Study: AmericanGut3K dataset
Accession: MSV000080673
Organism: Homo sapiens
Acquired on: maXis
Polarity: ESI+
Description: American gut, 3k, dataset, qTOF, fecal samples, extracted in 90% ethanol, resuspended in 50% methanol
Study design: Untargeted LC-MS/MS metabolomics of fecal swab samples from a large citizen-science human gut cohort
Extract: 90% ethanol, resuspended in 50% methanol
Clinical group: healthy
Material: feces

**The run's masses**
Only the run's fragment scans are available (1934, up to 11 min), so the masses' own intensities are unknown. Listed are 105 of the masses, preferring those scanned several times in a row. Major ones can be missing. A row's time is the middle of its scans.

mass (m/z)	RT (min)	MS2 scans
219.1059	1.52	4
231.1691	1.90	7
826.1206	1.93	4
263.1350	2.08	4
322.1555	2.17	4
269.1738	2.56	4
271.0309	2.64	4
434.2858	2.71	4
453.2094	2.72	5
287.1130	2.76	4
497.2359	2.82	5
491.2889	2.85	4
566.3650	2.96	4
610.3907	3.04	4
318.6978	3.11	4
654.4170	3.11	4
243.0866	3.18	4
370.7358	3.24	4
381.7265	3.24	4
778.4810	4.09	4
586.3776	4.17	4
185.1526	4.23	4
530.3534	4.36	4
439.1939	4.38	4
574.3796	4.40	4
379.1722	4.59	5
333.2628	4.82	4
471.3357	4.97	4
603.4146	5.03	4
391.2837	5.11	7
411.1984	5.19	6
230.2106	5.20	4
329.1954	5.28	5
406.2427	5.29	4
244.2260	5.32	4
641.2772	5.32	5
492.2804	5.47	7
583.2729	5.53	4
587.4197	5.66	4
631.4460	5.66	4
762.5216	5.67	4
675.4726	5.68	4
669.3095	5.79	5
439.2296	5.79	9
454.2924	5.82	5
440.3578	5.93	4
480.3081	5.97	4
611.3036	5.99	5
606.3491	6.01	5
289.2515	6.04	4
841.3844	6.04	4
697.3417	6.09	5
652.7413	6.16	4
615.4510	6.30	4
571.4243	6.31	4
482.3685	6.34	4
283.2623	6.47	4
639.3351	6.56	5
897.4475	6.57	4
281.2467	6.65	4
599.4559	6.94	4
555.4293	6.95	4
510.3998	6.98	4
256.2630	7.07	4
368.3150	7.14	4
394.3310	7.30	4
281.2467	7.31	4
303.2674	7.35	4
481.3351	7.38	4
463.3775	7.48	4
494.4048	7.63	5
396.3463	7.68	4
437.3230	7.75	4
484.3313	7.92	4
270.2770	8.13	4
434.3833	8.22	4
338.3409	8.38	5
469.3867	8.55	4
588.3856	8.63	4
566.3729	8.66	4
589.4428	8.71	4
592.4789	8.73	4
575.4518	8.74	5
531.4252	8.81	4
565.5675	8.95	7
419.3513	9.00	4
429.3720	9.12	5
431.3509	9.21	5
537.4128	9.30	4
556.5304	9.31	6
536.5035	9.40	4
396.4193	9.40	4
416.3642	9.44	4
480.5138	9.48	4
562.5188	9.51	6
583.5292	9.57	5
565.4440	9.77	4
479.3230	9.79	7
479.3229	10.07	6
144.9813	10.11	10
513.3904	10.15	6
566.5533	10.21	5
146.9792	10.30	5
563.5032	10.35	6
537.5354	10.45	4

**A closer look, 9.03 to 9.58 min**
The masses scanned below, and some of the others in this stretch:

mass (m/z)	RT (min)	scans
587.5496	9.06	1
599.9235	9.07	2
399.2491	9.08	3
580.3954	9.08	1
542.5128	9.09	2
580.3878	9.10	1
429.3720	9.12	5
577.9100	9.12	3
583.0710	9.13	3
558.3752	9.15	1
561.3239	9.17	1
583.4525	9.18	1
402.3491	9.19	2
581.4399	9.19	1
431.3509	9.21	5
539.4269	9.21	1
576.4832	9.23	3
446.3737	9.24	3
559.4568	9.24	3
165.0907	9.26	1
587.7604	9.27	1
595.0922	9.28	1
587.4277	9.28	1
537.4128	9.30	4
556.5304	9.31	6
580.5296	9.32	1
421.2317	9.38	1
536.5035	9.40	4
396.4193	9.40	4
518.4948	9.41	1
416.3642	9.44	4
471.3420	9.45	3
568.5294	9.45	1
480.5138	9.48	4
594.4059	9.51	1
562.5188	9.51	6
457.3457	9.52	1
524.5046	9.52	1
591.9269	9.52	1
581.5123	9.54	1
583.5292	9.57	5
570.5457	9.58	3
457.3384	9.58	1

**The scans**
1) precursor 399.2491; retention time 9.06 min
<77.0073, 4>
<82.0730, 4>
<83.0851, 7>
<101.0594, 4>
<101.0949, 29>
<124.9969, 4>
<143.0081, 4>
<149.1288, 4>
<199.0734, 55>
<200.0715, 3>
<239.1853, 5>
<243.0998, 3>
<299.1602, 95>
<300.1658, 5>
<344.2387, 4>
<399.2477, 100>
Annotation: [M+H]+, C18H39O7P, CCCCOCCOP(=O)(OCCOCCCC)OCCOCCCC, Tri(butoxyethyl)phosphate [level 2].
Annotated peaks: 83.0851: C6H11+ | 101.0949: C6H13O+ (*CCOCCCC) | 299.1602: C12H28O6P+ (*OP(=O)(OCCOCCCC)OCCOCCCC) | 399.2477: C18H40O7P+ precursor

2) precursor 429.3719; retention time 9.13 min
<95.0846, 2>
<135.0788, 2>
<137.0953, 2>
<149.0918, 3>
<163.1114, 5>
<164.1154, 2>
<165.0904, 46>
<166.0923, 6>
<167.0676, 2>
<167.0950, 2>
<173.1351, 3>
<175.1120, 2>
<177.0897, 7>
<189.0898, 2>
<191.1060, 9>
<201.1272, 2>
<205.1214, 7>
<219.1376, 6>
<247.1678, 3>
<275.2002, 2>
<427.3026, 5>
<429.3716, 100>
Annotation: Ion formula C29H49O2+; adduct and structure open. (p = 0.98). Class: Prenol lipids.
Structure candidates for C29H48O2 [M+H]+, most likely first: Cc1c(C)c2c(c(C)c1O)CCC(C)(C=CCC(C)CCCC(C)CCCC(C)C)O2 26% | none of these 74%
Annotated peaks: 163.1114: C11H15O+ | 165.0904: C10H13O2+ | 177.0897: C11H13O2+ | 189.0898: C12H13O2+ | 191.1060: C12H15O2+ | 205.1214: C13H17O2+ | 219.1376: C14H19O2+ | 247.1678: C16H23O2+ (C13H26 lost) | 275.2002: C18H27O2+ (C11H22 lost) | 429.3716: C29H49O2+ precursor

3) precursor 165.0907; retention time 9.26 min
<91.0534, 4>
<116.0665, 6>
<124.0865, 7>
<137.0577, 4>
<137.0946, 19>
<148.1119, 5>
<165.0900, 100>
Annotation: Ion formula C10H13O2+; adduct and structure open. Possibly formed in the source. (p = 0.94).
Annotated peaks: 91.0534: C7H7+ (C3H6O2 lost) | 137.0946: C9H13O+ (CO lost) | 165.0900: C10H13O2+ precursor

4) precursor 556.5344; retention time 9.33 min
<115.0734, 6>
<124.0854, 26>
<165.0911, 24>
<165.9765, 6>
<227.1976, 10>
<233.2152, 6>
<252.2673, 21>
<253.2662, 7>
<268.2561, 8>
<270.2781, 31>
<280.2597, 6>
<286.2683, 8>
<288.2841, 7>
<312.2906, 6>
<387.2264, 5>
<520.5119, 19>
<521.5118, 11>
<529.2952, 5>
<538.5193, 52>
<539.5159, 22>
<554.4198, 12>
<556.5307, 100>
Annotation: Precursor loses H2O to 538.5193, 2 H2O to 520.5119. Low-mass fragments fit 124.0854 C6H10N3+. No confident formula. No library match.

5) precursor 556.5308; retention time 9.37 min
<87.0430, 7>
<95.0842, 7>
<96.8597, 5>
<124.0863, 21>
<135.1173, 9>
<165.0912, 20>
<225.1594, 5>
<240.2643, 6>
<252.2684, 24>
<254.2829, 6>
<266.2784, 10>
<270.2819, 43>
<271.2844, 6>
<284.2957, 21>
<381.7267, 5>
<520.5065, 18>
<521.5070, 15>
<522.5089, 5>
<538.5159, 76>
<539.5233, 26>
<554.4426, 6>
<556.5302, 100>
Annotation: Tentatively the lipid Cer 34:0;O3 (C34H69NO4, [M+H]+). This scan alone may not settle the call. (p = 0.54).
Annotated peaks: 87.0430: C4H7O2+ | 95.0842: C7H11+ | 252.2684: C17H34N+ | 254.2829: C17H36N+ | 520.5065: C34H66NO2+ (2 H2O lost) | 538.5159: C34H68NO3+ (H2O lost) | 556.5302: C34H70NO4+ precursor

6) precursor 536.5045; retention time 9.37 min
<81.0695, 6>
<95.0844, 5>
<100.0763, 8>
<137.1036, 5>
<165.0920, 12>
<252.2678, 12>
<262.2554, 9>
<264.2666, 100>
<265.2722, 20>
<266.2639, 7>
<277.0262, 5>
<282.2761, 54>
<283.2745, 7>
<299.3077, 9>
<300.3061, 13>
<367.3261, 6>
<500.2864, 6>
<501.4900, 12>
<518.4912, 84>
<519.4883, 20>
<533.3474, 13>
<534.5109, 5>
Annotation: Lipid: Cer 18:1;O2/16:1 (C34H65NO3, [M+H]+).
Annotated peaks: 81.0695: C6H9+ | 95.0844: C7H11+ | 252.2678: C17H34N+ | 264.2666: C18H34N+ | 282.2761: C18H36NO+ | 501.4900: C34H63NO+• | 518.4912: C34H64NO2+ (H2O lost)

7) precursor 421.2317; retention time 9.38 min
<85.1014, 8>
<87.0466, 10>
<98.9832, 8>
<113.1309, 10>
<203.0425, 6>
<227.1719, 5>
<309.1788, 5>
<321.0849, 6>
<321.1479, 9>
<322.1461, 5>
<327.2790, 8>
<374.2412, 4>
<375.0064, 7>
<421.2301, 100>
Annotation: Best ion formula, uncertain: C18H39NaO7P+.

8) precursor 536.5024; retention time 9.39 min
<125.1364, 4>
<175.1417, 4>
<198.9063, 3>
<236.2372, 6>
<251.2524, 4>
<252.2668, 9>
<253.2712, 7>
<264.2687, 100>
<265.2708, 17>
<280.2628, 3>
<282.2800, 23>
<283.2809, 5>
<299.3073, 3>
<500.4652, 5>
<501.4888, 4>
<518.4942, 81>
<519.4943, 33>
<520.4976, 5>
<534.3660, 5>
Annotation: Ion formula C34H66NO3+; adduct and structure open. This scan alone may not settle the call.

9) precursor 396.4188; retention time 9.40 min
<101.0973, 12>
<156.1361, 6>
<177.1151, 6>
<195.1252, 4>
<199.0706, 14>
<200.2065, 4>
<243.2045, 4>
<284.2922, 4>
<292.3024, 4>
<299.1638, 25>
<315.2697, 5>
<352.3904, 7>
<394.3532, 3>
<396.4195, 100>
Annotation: Best ion formula, uncertain: C26H54NO+. This scan alone may not settle the call.

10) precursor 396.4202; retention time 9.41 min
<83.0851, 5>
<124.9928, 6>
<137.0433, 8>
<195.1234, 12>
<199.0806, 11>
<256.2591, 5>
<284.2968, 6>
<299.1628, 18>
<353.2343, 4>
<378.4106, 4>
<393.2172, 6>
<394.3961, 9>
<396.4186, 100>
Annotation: Best ion formula, uncertain: C26H54NO+. This scan alone may not settle the call.

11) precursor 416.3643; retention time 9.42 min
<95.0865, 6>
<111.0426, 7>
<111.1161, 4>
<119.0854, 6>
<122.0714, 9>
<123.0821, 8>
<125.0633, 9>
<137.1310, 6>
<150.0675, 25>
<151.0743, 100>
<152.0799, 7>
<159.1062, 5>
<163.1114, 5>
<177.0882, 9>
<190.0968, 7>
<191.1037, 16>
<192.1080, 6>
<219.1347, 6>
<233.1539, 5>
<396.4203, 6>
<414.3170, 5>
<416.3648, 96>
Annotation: Low-mass fragments fit 137.1310 C10H17+, 119.0854 C9H11+. No confident formula. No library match.

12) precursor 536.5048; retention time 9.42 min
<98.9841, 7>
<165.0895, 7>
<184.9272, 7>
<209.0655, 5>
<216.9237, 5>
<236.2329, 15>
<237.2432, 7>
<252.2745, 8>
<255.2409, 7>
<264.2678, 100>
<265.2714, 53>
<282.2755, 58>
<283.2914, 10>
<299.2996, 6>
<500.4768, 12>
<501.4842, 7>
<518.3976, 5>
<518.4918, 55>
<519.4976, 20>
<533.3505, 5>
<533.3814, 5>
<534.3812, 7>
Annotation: Fragments are those of a ceramide. Mass fits Cer 18:1;O2/16:1, C34H65NO3, as [M+H]+.
Annotated peaks: 165.0895: C10H13O2+ | 264.2678: C18H34N+ | 282.2755: C18H36NO+ | 500.4768: C34H62NO+ (2 H2O lost) | 518.4918: C34H64NO2+ (H2O lost)

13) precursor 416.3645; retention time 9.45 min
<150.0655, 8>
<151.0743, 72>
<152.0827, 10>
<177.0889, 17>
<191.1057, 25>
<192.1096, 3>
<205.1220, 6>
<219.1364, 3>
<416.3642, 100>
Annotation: Formula candidates: C24H51NO2P+, score 0.09. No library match.

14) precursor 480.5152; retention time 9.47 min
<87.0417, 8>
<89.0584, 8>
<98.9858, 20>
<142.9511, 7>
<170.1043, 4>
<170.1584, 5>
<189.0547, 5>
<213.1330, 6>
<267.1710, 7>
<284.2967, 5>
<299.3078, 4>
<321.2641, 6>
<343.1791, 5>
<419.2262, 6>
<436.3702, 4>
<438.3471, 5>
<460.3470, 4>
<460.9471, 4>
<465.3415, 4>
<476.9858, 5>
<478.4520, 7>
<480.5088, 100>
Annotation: Best ion formula, uncertain: C32H66NO+. This scan alone may not settle the call.

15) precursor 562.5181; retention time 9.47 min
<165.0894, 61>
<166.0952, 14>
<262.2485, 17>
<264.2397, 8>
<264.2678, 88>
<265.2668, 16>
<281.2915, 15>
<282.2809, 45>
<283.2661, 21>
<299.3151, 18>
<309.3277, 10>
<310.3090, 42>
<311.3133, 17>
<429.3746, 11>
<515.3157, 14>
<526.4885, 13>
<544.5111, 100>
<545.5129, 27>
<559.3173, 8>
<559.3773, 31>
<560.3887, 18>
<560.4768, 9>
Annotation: Ion formula C36H68NO3+; adduct and structure open.

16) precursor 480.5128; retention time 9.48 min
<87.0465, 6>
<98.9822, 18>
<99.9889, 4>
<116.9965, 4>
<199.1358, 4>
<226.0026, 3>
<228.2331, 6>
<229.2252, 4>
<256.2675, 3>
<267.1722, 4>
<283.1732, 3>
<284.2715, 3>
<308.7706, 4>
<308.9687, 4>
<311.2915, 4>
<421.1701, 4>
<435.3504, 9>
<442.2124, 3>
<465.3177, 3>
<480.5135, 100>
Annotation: Best ion formula, uncertain: C32H66NO+. This scan alone may not settle the call.

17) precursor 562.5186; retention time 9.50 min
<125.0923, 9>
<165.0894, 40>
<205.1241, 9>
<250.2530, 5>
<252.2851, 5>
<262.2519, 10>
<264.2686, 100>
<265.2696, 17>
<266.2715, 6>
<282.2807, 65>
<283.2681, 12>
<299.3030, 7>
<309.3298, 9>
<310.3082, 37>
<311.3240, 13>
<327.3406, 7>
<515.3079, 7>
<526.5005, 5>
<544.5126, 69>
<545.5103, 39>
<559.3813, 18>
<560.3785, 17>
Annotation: Ion formula C36H68NO3+; adduct and structure open. This scan alone may not settle the call.

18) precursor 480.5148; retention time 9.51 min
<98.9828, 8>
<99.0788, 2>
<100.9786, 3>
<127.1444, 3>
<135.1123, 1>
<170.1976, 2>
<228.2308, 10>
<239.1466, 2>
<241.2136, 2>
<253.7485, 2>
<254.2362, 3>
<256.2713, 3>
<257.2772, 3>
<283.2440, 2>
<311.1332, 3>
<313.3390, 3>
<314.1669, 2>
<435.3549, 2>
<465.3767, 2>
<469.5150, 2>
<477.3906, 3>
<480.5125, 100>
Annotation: Best ion formula, uncertain: C32H66NO+. This scan alone may not settle the call.

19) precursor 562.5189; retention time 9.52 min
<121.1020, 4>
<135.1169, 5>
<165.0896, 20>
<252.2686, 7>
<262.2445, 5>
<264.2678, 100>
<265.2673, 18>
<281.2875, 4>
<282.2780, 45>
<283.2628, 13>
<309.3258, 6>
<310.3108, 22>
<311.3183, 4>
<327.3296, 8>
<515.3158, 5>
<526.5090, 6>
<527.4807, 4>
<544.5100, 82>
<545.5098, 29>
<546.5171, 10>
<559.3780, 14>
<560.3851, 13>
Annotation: The fragments point to ceramide: Cer 18:1;O2/18:2, C36H67NO3, [M+H]+.
Annotated peaks: 135.1169: C10H15+ | 165.0896: C10H13O2+ | 264.2678: C18H34N+ | 282.2780: C18H36NO+ | 283.2628: C18H35O2+ | 527.4807: C36H63O2+ (H2O + NH3 lost) | 545.5098: C36H67NO2+•

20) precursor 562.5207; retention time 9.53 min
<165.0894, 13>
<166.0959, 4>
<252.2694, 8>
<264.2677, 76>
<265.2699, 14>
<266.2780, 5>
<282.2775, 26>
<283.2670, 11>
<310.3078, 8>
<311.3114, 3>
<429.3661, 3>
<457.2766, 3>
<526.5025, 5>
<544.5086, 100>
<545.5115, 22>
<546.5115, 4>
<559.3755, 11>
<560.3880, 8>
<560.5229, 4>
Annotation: The fragments point to ceramide: Cer 18:1;O2/18:2, C36H67NO3, [M+H]+. Double-bond positions are not determined.
Annotated peaks: 165.0894: C10H13O2+ | 264.2677: C18H34N+ | 282.2775: C18H36NO+ | 310.3078: C20H40NO+ | 544.5086: C36H66NO2+ (H2O lost)

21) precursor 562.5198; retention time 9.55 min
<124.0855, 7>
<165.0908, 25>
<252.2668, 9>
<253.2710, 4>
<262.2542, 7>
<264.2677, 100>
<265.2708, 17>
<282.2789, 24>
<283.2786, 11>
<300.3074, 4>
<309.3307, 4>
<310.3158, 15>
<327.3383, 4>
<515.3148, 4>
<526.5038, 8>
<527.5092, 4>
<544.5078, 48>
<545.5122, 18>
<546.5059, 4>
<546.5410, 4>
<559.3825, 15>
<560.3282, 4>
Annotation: The fragments point to ceramide: Cer 18:1;O2/18:2, C36H67NO3, [M+H]+.
Annotated peaks: 165.0908: C10H13O2+ | 252.2668: C17H34N+ | 264.2677: C18H34N+ | 282.2789: C18H36NO+ | 544.5078: C36H66NO2+ (H2O lost)

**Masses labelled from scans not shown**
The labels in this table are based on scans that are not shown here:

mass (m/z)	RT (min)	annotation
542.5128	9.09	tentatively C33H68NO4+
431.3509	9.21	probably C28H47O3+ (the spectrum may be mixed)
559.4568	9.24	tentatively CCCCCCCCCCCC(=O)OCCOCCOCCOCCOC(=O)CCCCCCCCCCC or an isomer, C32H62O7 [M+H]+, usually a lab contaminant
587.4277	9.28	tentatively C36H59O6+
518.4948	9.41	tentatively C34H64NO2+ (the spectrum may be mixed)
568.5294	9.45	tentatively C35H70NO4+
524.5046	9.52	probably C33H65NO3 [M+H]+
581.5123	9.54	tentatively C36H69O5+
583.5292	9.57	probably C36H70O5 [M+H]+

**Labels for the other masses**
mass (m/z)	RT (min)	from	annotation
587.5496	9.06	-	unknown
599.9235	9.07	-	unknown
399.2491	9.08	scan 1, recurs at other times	putatively Tri(butoxyethyl)phosphate, C18H39O7P [M+H]+, usually a lab contaminant (perhaps background, or a peak's tail)
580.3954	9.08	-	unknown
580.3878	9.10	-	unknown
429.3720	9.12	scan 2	C29H49O2+
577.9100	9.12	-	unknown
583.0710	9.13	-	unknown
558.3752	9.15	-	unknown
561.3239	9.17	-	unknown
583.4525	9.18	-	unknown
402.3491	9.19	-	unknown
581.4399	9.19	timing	probably [M+Na]+ of the molecule that gives 559.4568 (C32H62O7), usually a lab contaminant
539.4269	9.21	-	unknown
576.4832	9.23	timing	probably [M+NH4]+ of the molecule that gives 559.4568 (C32H62O7), usually a lab contaminant
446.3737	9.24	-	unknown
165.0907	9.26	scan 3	C10H13O2+
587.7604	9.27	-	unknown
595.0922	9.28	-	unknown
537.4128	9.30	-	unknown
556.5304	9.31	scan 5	tentatively Cer 34:0;O3, C34H69NO4 [M+H]+
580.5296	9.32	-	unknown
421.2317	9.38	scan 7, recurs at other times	tentatively C18H39NaO7P+ (perhaps background, or a peak's tail)
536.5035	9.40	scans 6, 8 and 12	Cer 18:1;O2/16:1, C34H65NO3 [M+H]+
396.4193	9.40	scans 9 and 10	tentatively C26H54NO+
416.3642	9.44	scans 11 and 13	unknown
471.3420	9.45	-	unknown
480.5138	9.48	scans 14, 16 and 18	tentatively C32H66NO+
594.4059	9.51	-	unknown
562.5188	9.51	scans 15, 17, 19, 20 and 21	Cer 18:1;O2/18:2, C36H67NO3 [M+H]+
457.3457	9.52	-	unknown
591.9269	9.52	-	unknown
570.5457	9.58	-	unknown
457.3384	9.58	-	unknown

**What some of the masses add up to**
- At 9.24 min, 3 masses probably come from one molecule, tentatively CCCCCCCCCCCC(=O)OCCOCCOCCOCCOC(=O)CCCCCCCCCCC or an isomer (C32H62O7), usually a lab contaminant: 559.4568 [M+H]+, 581.4399 [M+Na]+ and 576.4832 [M+NH4]+.